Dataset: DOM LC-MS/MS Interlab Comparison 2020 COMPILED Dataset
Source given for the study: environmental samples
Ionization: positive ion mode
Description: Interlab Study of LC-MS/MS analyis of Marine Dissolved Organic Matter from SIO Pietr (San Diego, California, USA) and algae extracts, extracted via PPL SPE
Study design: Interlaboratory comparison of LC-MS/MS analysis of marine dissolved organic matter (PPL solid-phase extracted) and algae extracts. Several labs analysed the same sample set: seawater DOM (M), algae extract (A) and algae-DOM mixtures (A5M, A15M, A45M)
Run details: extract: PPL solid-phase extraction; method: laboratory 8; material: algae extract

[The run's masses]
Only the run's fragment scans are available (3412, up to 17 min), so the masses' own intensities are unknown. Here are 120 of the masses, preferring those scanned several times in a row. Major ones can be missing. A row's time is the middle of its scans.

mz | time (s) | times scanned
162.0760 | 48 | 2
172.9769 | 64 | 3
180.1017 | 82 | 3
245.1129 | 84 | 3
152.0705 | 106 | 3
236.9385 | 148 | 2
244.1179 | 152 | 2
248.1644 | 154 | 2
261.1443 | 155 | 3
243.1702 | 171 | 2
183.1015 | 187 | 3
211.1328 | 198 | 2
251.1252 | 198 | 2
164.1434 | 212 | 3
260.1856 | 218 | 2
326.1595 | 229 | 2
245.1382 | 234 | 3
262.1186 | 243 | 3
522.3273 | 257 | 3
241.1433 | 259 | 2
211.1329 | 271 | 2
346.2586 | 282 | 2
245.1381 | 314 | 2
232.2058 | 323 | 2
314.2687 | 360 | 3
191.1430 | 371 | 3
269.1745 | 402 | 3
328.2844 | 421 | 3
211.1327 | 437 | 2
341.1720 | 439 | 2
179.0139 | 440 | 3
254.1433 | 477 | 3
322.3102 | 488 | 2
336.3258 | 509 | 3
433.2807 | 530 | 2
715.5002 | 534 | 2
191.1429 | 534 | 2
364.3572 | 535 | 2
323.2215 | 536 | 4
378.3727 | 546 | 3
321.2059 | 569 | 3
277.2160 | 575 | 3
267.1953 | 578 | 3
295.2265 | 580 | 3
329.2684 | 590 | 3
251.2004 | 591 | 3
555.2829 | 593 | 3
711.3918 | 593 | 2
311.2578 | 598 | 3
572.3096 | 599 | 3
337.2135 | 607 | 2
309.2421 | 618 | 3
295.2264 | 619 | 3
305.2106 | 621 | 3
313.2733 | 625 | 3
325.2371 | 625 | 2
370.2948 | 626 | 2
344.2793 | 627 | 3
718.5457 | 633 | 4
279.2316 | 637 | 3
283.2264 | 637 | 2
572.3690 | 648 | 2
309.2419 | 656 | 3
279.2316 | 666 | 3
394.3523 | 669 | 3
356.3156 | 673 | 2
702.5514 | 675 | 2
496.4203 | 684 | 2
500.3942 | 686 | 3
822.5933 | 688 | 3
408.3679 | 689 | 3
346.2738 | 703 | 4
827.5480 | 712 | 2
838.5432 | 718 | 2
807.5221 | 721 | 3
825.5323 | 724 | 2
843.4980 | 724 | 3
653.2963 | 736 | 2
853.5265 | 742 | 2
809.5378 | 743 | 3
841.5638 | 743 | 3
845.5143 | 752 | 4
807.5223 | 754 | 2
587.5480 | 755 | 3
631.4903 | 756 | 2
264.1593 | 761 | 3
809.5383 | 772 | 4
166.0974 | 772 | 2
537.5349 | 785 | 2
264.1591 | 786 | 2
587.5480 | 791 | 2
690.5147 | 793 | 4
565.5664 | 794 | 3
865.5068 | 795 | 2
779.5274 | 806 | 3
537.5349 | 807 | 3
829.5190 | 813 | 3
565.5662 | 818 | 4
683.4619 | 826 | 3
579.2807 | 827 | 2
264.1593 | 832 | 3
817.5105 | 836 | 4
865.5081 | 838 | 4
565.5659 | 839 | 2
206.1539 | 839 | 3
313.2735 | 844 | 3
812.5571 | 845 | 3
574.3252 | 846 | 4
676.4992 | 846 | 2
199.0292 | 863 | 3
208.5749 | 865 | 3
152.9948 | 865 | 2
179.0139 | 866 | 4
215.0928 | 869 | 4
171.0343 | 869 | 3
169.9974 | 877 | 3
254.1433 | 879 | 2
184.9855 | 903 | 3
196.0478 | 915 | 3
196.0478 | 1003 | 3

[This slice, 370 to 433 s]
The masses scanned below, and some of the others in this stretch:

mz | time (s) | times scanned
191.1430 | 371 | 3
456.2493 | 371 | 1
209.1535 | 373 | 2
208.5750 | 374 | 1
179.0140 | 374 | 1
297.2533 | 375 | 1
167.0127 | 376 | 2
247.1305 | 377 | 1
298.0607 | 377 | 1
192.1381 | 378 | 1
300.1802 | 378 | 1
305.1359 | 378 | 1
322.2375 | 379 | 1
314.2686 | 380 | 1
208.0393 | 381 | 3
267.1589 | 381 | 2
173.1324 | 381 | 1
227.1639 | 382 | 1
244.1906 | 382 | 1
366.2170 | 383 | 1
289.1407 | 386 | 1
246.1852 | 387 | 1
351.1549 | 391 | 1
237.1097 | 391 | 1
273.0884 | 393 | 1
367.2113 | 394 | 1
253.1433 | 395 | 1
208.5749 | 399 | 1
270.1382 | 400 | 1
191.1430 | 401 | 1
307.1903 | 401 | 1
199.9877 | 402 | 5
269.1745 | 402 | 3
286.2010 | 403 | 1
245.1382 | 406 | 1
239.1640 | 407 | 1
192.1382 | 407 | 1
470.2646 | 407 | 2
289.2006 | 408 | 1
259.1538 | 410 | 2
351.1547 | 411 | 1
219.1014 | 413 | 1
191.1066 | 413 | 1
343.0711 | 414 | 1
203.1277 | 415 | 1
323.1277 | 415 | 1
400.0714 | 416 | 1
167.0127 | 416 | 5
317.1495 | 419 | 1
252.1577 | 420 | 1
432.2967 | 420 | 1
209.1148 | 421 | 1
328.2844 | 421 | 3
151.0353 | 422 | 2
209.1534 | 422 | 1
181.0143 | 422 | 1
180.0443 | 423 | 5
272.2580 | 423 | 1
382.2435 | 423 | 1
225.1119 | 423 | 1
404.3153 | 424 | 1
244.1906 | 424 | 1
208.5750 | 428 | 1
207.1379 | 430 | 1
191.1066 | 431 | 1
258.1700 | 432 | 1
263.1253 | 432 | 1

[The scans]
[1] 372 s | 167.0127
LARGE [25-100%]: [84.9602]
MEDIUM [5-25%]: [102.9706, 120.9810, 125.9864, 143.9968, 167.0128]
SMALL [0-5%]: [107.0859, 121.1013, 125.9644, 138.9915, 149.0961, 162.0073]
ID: Likely inorganic or metal-containing ion.

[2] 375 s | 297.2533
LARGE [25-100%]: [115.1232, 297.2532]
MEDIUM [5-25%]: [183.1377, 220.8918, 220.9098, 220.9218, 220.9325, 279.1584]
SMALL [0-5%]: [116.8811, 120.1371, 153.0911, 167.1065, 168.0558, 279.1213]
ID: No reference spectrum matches. No confident formula. By mass alone: 115.1232 C6H15N2+.

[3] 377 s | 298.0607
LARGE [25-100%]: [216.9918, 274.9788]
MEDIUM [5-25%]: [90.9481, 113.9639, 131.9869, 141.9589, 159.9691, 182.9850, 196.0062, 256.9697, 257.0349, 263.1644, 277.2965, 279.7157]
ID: Likely inorganic or metal-containing ion.

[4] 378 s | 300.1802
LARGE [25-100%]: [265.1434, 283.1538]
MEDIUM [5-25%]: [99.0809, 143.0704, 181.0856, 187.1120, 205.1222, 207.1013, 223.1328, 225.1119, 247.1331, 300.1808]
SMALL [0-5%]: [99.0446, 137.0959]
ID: C15H26NO5+; most likely C15H22O5 as [M+NH4]+. No structure assigned.
Assigned peaks: 99.0446 C5H7O2+; 99.0809 C6H11O+; 137.0959 C9H13O+ (C6H13NO4 lost); 143.0704 C7H11O3+ (C8H15NO2 lost); 181.0856 C10H13O3+ (C5H13NO2 lost); 187.1120 C13H15O+; 205.1222 C13H17O2+; 207.1013 C12H15O3+; 223.1328 C13H19O3+ (C2H7NO2 lost); 225.1119 C12H17O4+ (C3H9NO lost); 247.1331 C15H19O3+ (2 H2O + NH3 lost); 265.1434 C15H21O4+ (H2O + NH3 lost); 283.1538 C15H23O5+ (NH3 lost); 300.1808 C15H26NO5+ precursor
Structure candidates for C15H22O5 [M+NH4]+, most likely first: 0.21 3,4-dimethyl-5-carboxyethyl-2-furanhexanoic acid, Cc1c(CCCCCC(=O)O)oc(CCC(=O)O)c1C; 0.79 something else

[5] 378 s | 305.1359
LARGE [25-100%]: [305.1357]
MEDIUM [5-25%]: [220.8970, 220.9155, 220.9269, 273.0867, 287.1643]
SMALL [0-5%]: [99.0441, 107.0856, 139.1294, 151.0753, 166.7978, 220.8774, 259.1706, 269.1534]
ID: Appears at about the same time as scan 4, and together they fit one molecule, C15H22O5, as [M+NH4]+ there and [M+Na]+ here. The ion is then C15H22NaO5+.

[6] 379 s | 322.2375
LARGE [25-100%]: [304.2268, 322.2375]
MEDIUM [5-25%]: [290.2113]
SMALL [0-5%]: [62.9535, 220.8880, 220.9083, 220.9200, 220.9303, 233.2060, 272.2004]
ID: C19H32NO3+; most likely C19H31NO3 as [M+H]+. No structure assigned.
Assigned peaks: 272.2004 C18H26NO+; 290.2113 C18H28NO2+ (CH4O lost); 304.2268 C19H30NO2+ (H2O lost); 322.2375 C19H32NO3+ precursor
Structure candidates for C19H31NO3 [M+H]+, most likely first: 0.10 Penicolinate D, COC(=O)c1ccc(CCCCCCCCCCC(C)O)cn1; 0.03 CCCCCCCCC1CCC(O)c2[nH]c(C)c(OC)c(=O)c21; 0.87 something else

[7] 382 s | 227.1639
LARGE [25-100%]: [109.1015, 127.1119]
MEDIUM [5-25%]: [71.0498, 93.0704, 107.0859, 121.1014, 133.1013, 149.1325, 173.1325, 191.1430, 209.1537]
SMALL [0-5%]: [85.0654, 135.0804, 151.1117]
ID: C13H23O3+; most likely C13H22O3 as [M+H]+. No structure assigned.
Assigned peaks: 71.0498 C4H7O+ (C9H16O2 lost); 85.0654 C5H9O+ (C8H14O2 lost); 93.0704 C7H9+ (C6H14O3 lost); 107.0859 C8H11+ (C5H12O3 lost); 109.1015 C8H13+ (C5H10O3 lost); 121.1014 C9H13+ (C4H10O3 lost); 127.1119 C8H15O+ (C5H8O2 lost); 133.1013 C10H13+; 149.1325 C11H17+ (C2H6O3 lost); 151.1117 C10H15O+ (C3H8O2 lost); 173.1325 C13H17+ (3 H2O lost); 191.1430 C13H19O+ (2 H2O lost); 209.1537 C13H21O2+ (H2O lost)

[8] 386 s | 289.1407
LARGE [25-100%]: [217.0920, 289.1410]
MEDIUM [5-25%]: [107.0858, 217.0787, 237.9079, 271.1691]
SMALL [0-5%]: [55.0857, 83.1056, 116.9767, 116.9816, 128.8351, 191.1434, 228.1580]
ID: The ion is C15H22NaO4+. This ion alone may not settle the call.

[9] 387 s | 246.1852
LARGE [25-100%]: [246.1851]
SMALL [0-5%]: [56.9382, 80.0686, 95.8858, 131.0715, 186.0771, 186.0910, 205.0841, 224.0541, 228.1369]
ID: Ion formula probably C16H24NO+. This ion alone may not settle the call.

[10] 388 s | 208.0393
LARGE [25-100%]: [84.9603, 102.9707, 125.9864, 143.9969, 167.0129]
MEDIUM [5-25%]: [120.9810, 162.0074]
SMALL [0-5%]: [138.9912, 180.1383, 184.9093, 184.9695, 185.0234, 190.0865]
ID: Likely calcium adduct ion: CaC7H10N3O2+.

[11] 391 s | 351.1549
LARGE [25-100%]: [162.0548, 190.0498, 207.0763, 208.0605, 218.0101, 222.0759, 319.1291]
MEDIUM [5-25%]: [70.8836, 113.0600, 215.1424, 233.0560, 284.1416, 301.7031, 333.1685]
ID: Ion formula probably C17H23N2O6+.
Assigned peaks: 113.0600 C6H9O2+; 162.0548 C9H8NO2+ (C8H15NO4 lost); 190.0498 C10H8NO3+ (C7H15NO3 lost); 207.0763 C10H11N2O3+ (C7H12O3 lost); 208.0605 C10H10NO4+ (C7H13NO2 lost); 215.1424 C15H19O+ (C2H4N2O5 lost); 222.0759 C11H12NO4+ (C6H11NO2 lost); 233.0560 C11H9N2O4+ (C6H14O2 lost); 319.1291 C16H19N2O5+ (CH4O lost)

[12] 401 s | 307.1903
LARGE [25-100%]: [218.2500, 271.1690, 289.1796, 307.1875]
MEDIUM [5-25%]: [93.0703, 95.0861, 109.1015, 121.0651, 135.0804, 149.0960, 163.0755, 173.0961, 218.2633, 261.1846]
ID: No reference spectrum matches. No confident formula. Precursor loses H2O to 289.1796, 2 H2O to 271.1690. By mass alone: 173.0961 C12H13O+, 149.0960 C10H13O+, 135.0804 C9H11O+, 121.0651 C8H9O+, 109.1015 C8H13+, 95.0861 C7H11+, 93.0703 C7H9+.

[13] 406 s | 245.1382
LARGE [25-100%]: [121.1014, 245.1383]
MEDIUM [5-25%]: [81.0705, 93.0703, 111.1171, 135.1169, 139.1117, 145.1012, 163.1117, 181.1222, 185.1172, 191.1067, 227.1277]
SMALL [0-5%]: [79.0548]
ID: The ion is C12H21O5+.
Assigned peaks: 79.0548 C6H7+ (C6H14O5 lost); 81.0705 C6H9+ (C6H12O5 lost); 93.0703 C7H9+ (C5H12O5 lost); 111.1171 C8H15+ (C4H6O5 lost); 121.1014 C9H13+ (C3H8O5 lost); 135.1169 C10H15+ (C2H6O5 lost); 139.1117 C9H15O+ (C3H6O4 lost); 145.1012 C11H13+; 163.1117 C11H15O+; 181.1222 C11H17O2+ (CH2O2 + H2O lost); 185.1172 C10H17O3+ (C2H4O2 lost); 191.1067 C12H15O2+ (3 H2O lost); 227.1277 C12H19O4+ (H2O lost); 245.1383 C12H21O5+ precursor

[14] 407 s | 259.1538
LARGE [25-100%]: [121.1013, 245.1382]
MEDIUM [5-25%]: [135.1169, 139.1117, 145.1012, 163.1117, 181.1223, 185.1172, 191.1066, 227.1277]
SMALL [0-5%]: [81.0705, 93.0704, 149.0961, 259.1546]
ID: C13H23O5+; most likely C13H22O5 as [M+H]+. No structure assigned.
Assigned peaks: 81.0705 C6H9+ (C7H14O5 lost); 93.0704 C7H9+ (C6H14O5 lost); 121.1013 C9H13+ (C4H10O5 lost); 135.1169 C10H15+ (C3H8O5 lost); 139.1117 C9H15O+ (C4H8O4 lost); 145.1012 C11H13+; 149.0961 C10H13O+; 163.1117 C11H15O+; 181.1223 C11H17O2+ (C2H6O3 lost); 185.1172 C10H17O3+ (C3H6O2 lost); 191.1066 C12H15O2+; 227.1277 C12H19O4+ (CH4O lost); 245.1382 C12H21O5+ (CH2 lost); 259.1546 C13H23O5+ precursor

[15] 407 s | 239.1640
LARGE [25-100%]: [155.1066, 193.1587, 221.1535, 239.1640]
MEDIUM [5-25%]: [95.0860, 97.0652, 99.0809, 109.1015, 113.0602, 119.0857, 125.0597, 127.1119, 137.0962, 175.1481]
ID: The ion is C14H23O3+.
Assigned peaks: 95.0860 C7H11+ (C7H12O3 lost); 97.0652 C6H9O+ (C8H14O2 lost); 99.0809 C6H11O+ (C8H12O2 lost); 109.1015 C8H13+ (C6H10O3 lost); 113.0602 C6H9O2+ (C8H14O lost); 119.0857 C9H11+ (C5H12O3 lost); 125.0597 C7H9O2+ (C7H14O lost); 127.1119 C8H15O+ (C6H8O2 lost); 137.0962 C9H13O+ (C5H10O2 lost); 155.1066 C9H15O2+ (C5H8O lost); 175.1481 C13H19+ (CH2O2 + H2O lost); 193.1587 C13H21O+ (CH2O2 lost); 221.1535 C14H21O2+ (H2O lost); 239.1640 C14H23O3+ precursor

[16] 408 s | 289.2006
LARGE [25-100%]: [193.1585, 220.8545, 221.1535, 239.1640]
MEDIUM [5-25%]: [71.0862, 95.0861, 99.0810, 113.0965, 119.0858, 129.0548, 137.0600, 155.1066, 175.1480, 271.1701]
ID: C15H29O5+; most likely C15H28O5 as [M+H]+. No structure assigned.
Assigned peaks: 71.0862 C5H11+; 95.0861 C7H11+ (C8H18O5 lost); 99.0810 C6H11O+ (C9H18O4 lost); 113.0965 C7H13O+ (C8H16O4 lost); 119.0858 C9H11+; 129.0548 C6H9O3+ (C9H20O2 lost); 137.0600 C8H9O2+; 155.1066 C9H15O2+ (C6H14O3 lost); 175.1480 C13H19+; 193.1585 C13H21O+; 221.1535 C14H21O2+; 239.1640 C14H23O3+

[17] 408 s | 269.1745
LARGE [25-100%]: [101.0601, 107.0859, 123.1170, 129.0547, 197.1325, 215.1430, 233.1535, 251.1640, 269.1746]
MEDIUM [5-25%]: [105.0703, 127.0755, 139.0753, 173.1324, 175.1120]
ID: The ion is C15H25O4+.
Assigned peaks: 101.0601 C5H9O2+ (C10H16O2 lost); 105.0703 C8H9+ (C7H16O4 lost); 107.0859 C8H11+ (C7H14O4 lost); 123.1170 C9H15+ (C6H10O4 lost); 127.0755 C7H11O2+ (C8H14O2 lost); 129.0547 C6H9O3+ (C9H16O lost); 139.0753 C8H11O2+ (C7H14O2 lost); 173.1324 C13H17+; 175.1120 C12H15O+; 197.1325 C15H17+; 215.1430 C15H19O+ (3 H2O lost); 233.1535 C15H21O2+ (2 H2O lost); 251.1640 C15H23O3+ (H2O lost); 269.1746 C15H25O4+ precursor

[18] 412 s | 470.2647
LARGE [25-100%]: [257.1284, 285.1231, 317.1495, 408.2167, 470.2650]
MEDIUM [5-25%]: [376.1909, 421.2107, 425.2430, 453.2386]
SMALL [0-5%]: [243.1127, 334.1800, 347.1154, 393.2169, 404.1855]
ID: The ion is C26H36N3O5+.
Assigned peaks: 243.1127 C14H15N2O2+; 257.1284 C15H17N2O2+; 285.1231 C16H17N2O3+ (C10H19NO2 lost); 317.1495 C17H21N2O4+ (C9H15NO lost); 376.1909 C24H26NO3+; 393.2169 C24H29N2O3+ (C2H7NO2 lost); 408.2167 C25H30NO4+ (CH6N2O lost); 425.2430 C25H33N2O4+ (CH3NO lost); 453.2386 C26H33N2O5+ (NH3 lost); 470.2650 C26H36N3O5+ precursor

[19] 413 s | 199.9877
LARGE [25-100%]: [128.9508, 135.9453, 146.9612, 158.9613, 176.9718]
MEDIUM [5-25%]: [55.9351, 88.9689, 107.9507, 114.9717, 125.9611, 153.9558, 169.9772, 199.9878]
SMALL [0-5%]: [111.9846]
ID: Likely inorganic or metal-containing ion.

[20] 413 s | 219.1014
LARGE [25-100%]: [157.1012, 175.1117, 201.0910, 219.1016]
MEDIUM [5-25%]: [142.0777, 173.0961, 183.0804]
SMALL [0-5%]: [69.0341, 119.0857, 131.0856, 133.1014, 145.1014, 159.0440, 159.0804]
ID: The ion is C13H15O3+.
Assigned peaks: 142.0777 C11H10+•; 145.1014 C11H13+ (C2H2O3 lost); 157.1012 C12H13+ (CH2O3 lost); 159.0804 C11H11O+ (C2H4O2 lost); 173.0961 C12H13O+ (CH2O2 lost); 175.1117 C12H15O+ (CO2 lost); 183.0804 C13H11O+ (2 H2O lost); 201.0910 C13H13O2+ (H2O lost); 219.1016 C13H15O3+ precursor

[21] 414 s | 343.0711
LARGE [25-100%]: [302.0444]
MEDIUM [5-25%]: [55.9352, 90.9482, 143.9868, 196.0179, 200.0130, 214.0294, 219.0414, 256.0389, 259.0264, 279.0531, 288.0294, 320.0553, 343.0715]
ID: Likely iron adduct ion: FeC13H21NO6+.

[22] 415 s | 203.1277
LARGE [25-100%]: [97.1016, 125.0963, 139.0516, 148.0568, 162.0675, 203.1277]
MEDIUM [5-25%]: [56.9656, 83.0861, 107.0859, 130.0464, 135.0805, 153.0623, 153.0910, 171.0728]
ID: Tentatively COC(=O)CCCCCCCC(=O)O or a related isomer (C10H18O4, [M+H]+).
Assigned peaks: 83.0861 C6H11+ (C4H8O4 lost); 97.1016 C7H13+ (C3H6O4 lost); 107.0859 C8H11+; 125.0963 C8H13O+ (C2H6O3 lost); 135.0805 C9H11O+; 153.0910 C9H13O2+; 203.1277 C10H19O4+ precursor
Structure candidates for C10H18O4 [M+H]+, most likely first: 0.34 COC(=O)CCCCCCCC(=O)O; 0.10 Sebacic acid, O=C(O)CCCCCCCCC(=O)O; 0.56 something else

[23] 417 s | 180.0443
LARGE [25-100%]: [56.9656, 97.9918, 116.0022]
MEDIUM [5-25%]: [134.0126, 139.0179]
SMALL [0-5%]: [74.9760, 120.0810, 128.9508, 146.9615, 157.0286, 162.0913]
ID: Likely calcium adduct ion: CaC6H10N3O+.

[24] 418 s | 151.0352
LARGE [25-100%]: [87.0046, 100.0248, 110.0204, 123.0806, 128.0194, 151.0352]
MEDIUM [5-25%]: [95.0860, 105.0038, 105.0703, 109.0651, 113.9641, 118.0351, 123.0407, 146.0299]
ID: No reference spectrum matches. No confident formula. Precursor loses CO to 123.0407.

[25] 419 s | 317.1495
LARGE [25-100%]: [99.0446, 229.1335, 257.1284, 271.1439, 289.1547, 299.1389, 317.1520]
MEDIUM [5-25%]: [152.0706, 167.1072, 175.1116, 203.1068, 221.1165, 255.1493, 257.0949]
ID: C17H21N2O4+; most likely C17H20N2O4 as [M+H]+. No structure assigned. Likely class: Tetrapyrroles and derivatives.
Assigned peaks: 99.0446 C5H7O2+; 152.0706 C8H10NO2+ (C9H11NO2 lost); 167.1072 C10H15O2+ (C7H6N2O2 lost); 175.1116 C12H15O+ (C5H6N2O3 lost); 203.1068 C13H15O2+ (C4H6N2O2 lost); 229.1335 C14H17N2O+ (C3H4O3 lost); 255.1493 C16H19N2O+ (CH2O3 lost); 257.1284 C15H17N2O2+ (C2H4O2 lost); 271.1439 C16H19N2O2+ (CH2O2 lost); 289.1547 C16H21N2O3+ (CO lost); 299.1389 C17H19N2O3+ (H2O lost); 317.1520 C17H21N2O4+ precursor
Structure candidates for C17H20N2O4 [M+H]+, most likely first: 0.11 CCC1=C(C)C(=O)NC1=Cc1[nH]c(C=O)c(CCC(=O)O)c1C (in silico); 0.05 CCC1=C(C)C(=Cc2[nH]c(C=O)c(CCC(=O)O)c2C)NC1=O (in silico); 0.84 something else

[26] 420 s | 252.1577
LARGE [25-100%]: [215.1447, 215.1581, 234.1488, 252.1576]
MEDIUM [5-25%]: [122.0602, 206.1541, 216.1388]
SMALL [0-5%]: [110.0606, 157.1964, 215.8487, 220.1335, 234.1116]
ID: Ion formula probably C12H23NNaO3+. This ion alone may not settle the call.

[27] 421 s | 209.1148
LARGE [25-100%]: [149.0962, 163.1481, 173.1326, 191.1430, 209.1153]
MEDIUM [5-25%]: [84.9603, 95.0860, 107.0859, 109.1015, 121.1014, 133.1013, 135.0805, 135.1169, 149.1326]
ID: C10H18NaO3+; most likely C10H18O3 as [M+Na]+. No structure assigned.
Assigned peaks: 95.0860 C7H11+ (C3H7NaO3 lost); 107.0859 C8H11+; 109.1015 C8H13+ (C2H5NaO3 lost); 121.1014 C9H13+; 133.1013 C10H13+; 135.0805 C9H11O+; 135.1169 C10H15+; 149.0962 C10H13O+; 209.1153 C10H18NaO3+ precursor

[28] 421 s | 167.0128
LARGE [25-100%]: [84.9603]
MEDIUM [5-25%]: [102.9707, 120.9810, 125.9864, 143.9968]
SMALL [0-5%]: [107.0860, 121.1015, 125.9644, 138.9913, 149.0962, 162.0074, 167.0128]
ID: Likely inorganic or metal-containing ion.

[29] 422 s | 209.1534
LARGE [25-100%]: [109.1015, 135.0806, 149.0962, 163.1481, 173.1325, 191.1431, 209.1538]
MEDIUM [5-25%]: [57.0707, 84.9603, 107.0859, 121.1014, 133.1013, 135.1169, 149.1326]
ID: C13H21O2+; most likely C13H20O2 as [M+H]+. No structure assigned.
Assigned peaks: 57.0707 C4H9+ (C9H12O2 lost); 107.0859 C8H11+ (C5H10O2 lost); 109.1015 C8H13+ (C5H8O2 lost); 121.1014 C9H13+ (C4H8O2 lost); 133.1013 C10H13+ (C3H8O2 lost); 135.0806 C9H11O+ (C4H10O lost); 135.1169 C10H15+ (C3H6O2 lost); 149.0962 C10H13O+ (C3H8O lost); 149.1326 C11H17+ (C2H4O2 lost); 163.1481 C12H19+ (CH2O2 lost); 173.1325 C13H17+ (2 H2O lost); 191.1431 C13H19O+ (H2O lost); 209.1538 C13H21O2+ precursor
Structure candidates for C13H20O2 [M+H]+, most likely first: 0.17 CC(=O)C=CC12OC1(C)CCCC2(C)C; 0.03 CC(=O)C=CC1C(C)=CCC(O)C1(C)C; 0.80 something else

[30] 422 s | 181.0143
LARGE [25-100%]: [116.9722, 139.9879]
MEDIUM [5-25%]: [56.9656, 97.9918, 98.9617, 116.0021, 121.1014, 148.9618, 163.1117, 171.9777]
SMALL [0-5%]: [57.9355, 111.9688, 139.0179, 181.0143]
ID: Likely inorganic or metal-containing ion.

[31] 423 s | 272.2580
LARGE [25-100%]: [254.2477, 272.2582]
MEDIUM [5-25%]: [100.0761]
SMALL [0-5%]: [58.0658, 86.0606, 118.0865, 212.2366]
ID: C16H34NO2+; most likely C16H33NO2 as [M+H]+. No structure assigned.
Assigned peaks: 100.0761 C5H10NO+ (C11H24O lost); 254.2477 C16H32NO+ (H2O lost); 272.2582 C16H34NO2+ precursor
Structure candidates for C16H33NO2 [M+H]+, most likely first: 0.11 CCCCCCCCCCCCN1CCOC(O)C1 (in silico); 0.89 something else

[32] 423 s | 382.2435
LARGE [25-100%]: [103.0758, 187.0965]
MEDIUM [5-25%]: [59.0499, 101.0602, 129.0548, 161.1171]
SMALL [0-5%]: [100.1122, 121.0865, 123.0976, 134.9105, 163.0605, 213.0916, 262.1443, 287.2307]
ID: C17H36NO8+; most likely C17H32O8 as [M+NH4]+. No structure assigned.
Assigned peaks: 59.0499 C3H7O+; 101.0602 C5H9O2+; 103.0758 C5H11O2+; 129.0548 C6H9O3+; 161.1171 C8H17O3+; 187.0965 C9H15O4+

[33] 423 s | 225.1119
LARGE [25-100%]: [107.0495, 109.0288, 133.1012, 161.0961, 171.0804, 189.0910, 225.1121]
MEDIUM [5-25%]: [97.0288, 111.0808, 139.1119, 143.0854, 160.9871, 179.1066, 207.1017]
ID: C12H17O4+; most likely C12H16O4 as [M+H]+. No structure assigned.
Assigned peaks: 97.0288 C5H5O2+ (C7H12O2 lost); 107.0495 C7H7O+ (C5H10O3 lost); 109.0288 C6H5O2+ (C6H12O2 lost); 111.0808 C7H11O+ (C5H6O3 lost); 133.1012 C10H13+ (C2H4O4 lost); 139.1119 C9H15O+ (C3H2O3 lost); 143.0854 C11H11+; 161.0961 C11H13O+ (CH2O2 + H2O lost); 171.0804 C12H11O+ (3 H2O lost); 179.1066 C11H15O2+ (CH2O2 lost); 189.0910 C12H13O2+ (2 H2O lost); 207.1017 C12H15O3+ (H2O lost); 225.1121 C12H17O4+ precursor
Structure candidates for C12H16O4 [M+H]+, most likely first: 0.20 7-(2,5-dioxocyclopent-3-en-1-yl)heptanoic acid, O=C(O)CCCCCCC1C(=O)C=CC1=O; 0.80 something else

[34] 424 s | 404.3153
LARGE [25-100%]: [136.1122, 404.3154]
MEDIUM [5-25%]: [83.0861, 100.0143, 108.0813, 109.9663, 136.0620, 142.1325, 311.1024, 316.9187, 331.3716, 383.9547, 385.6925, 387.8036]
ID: C25H42NO3+; most likely C25H41NO3 as [M+H]+. No structure assigned.

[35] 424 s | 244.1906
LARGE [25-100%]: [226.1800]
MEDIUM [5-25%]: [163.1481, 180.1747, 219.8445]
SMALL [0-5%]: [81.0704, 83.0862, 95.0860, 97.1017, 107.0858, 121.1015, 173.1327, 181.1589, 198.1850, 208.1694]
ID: C13H26NO3+; most likely C13H25NO3 as [M+H]+. No structure assigned. Likely class: Fatty Acyls.
Assigned peaks: 81.0704 C6H9+ (C7H17NO3 lost); 95.0860 C7H11+ (C6H15NO3 lost); 163.1481 C12H19+; 173.1327 C13H17+; 180.1747 C12H22N+ (CH2O2 + H2O lost); 181.1589 C12H21O+ (CH5NO2 lost); 198.1850 C12H24NO+ (CH2O2 lost); 208.1694 C13H22NO+ (2 H2O lost); 226.1800 C13H24NO2+ (H2O lost)
Structure candidates for C13H25NO3 [M+H]+, most likely first: 0.21 13-amino-13-oxotridecanoic acid, NC(=O)CCCCCCCCCCCC(=O)O (in silico); 0.79 something else

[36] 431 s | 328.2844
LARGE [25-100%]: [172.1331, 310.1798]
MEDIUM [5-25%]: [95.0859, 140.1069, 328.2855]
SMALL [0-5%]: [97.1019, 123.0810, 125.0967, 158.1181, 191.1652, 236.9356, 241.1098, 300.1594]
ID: The ion is C19H38NO3+.
Assigned peaks: 95.0859 C7H11+; 140.1069 C8H14NO+ (C11H24O2 lost); 172.1331 C9H18NO2+ (C10H20O lost); 328.2855 C19H38NO3+ precursor

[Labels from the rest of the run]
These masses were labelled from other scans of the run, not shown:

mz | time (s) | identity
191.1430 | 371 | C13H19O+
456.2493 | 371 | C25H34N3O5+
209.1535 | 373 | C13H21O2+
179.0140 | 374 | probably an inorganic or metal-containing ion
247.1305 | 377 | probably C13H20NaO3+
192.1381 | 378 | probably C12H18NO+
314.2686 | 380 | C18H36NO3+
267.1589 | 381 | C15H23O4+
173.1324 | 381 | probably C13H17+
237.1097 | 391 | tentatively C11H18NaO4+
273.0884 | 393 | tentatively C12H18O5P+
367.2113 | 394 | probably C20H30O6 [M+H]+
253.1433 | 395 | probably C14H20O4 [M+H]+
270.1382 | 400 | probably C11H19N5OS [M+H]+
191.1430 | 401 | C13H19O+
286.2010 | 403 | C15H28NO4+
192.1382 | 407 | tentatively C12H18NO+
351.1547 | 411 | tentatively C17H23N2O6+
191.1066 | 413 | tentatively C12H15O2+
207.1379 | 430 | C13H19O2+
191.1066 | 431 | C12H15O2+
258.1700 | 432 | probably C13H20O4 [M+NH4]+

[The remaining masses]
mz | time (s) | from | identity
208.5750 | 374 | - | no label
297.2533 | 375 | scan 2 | no label
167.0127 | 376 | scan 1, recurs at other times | probably an inorganic or metal-containing ion (perhaps background, or a peak's tail)
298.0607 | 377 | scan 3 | probably an inorganic or metal-containing ion
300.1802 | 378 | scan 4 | probably C15H22O5 [M+NH4]+
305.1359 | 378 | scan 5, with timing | probably [M+Na]+ of the molecule that gives 300.1802 (C15H22O5)
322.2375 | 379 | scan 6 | probably C19H31NO3 [M+H]+
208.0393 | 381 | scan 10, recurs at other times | probably a calcium adduct ion (perhaps background, or a peak's tail)
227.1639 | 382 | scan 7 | probably C13H22O3 [M+H]+
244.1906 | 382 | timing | probably [M+NH4]+ of the molecule that gives 227.1639 (C13H22O3)
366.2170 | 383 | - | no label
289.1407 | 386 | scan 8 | probably C15H22NaO4+
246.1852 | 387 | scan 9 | tentatively C16H24NO+
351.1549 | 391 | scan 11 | tentatively C17H23N2O6+
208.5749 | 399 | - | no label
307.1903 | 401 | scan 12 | no label
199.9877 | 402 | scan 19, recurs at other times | probably an inorganic or metal-containing ion (perhaps background, or a peak's tail)
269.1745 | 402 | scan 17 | C15H25O4+
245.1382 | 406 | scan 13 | C12H21O5+
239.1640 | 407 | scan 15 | C14H23O3+
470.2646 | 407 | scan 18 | C26H36N3O5+
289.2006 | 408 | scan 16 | probably C15H28O5 [M+H]+
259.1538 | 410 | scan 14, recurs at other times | probably C13H22O5 [M+H]+ (perhaps background, or a peak's tail)
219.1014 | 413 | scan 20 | C13H15O3+
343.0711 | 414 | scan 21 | probably an iron adduct ion
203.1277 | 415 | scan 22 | tentatively COC(=O)CCCCCCCC(=O)O or an isomer, C10H18O4 [M+H]+
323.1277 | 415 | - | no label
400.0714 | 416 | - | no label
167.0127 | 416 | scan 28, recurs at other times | probably an inorganic or metal-containing ion (perhaps background, or a peak's tail)
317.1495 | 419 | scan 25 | probably C17H20N2O4 [M+H]+
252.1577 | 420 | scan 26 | tentatively C12H23NNaO3+
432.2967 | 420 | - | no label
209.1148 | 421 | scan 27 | probably C10H18O3 [M+Na]+
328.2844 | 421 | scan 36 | C19H38NO3+
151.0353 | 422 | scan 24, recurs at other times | no label (perhaps background, or a peak's tail)
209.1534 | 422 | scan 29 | probably C13H20O2 [M+H]+
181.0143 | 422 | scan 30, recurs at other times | probably an inorganic or metal-containing ion (perhaps background, or a peak's tail)
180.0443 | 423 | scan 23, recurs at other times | probably a calcium adduct ion (perhaps background, or a peak's tail)
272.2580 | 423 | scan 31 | probably C16H33NO2 [M+H]+
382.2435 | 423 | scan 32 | probably C17H32O8 [M+NH4]+
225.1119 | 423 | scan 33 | probably C12H16O4 [M+H]+
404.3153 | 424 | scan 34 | probably C25H41NO3 [M+H]+
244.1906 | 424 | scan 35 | probably C13H25NO3 [M+H]+
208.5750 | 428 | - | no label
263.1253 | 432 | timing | probably [M+Na]+ of the molecule that gives 258.1700 (C13H20O4)

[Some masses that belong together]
- At 378 s, 2 masses probably come from one molecule, C15H22O5: 300.1802 [M+NH4]+ and 305.1359 [M+Na]+.
- At 382 s, 2 masses probably come from one molecule, C13H22O3: 227.1639 [M+H]+ and 244.1906 [M+NH4]+.
- At 432 s, 2 masses probably come from one molecule, C13H20O4: 258.1700 [M+NH4]+ and 263.1253 [M+Na]+.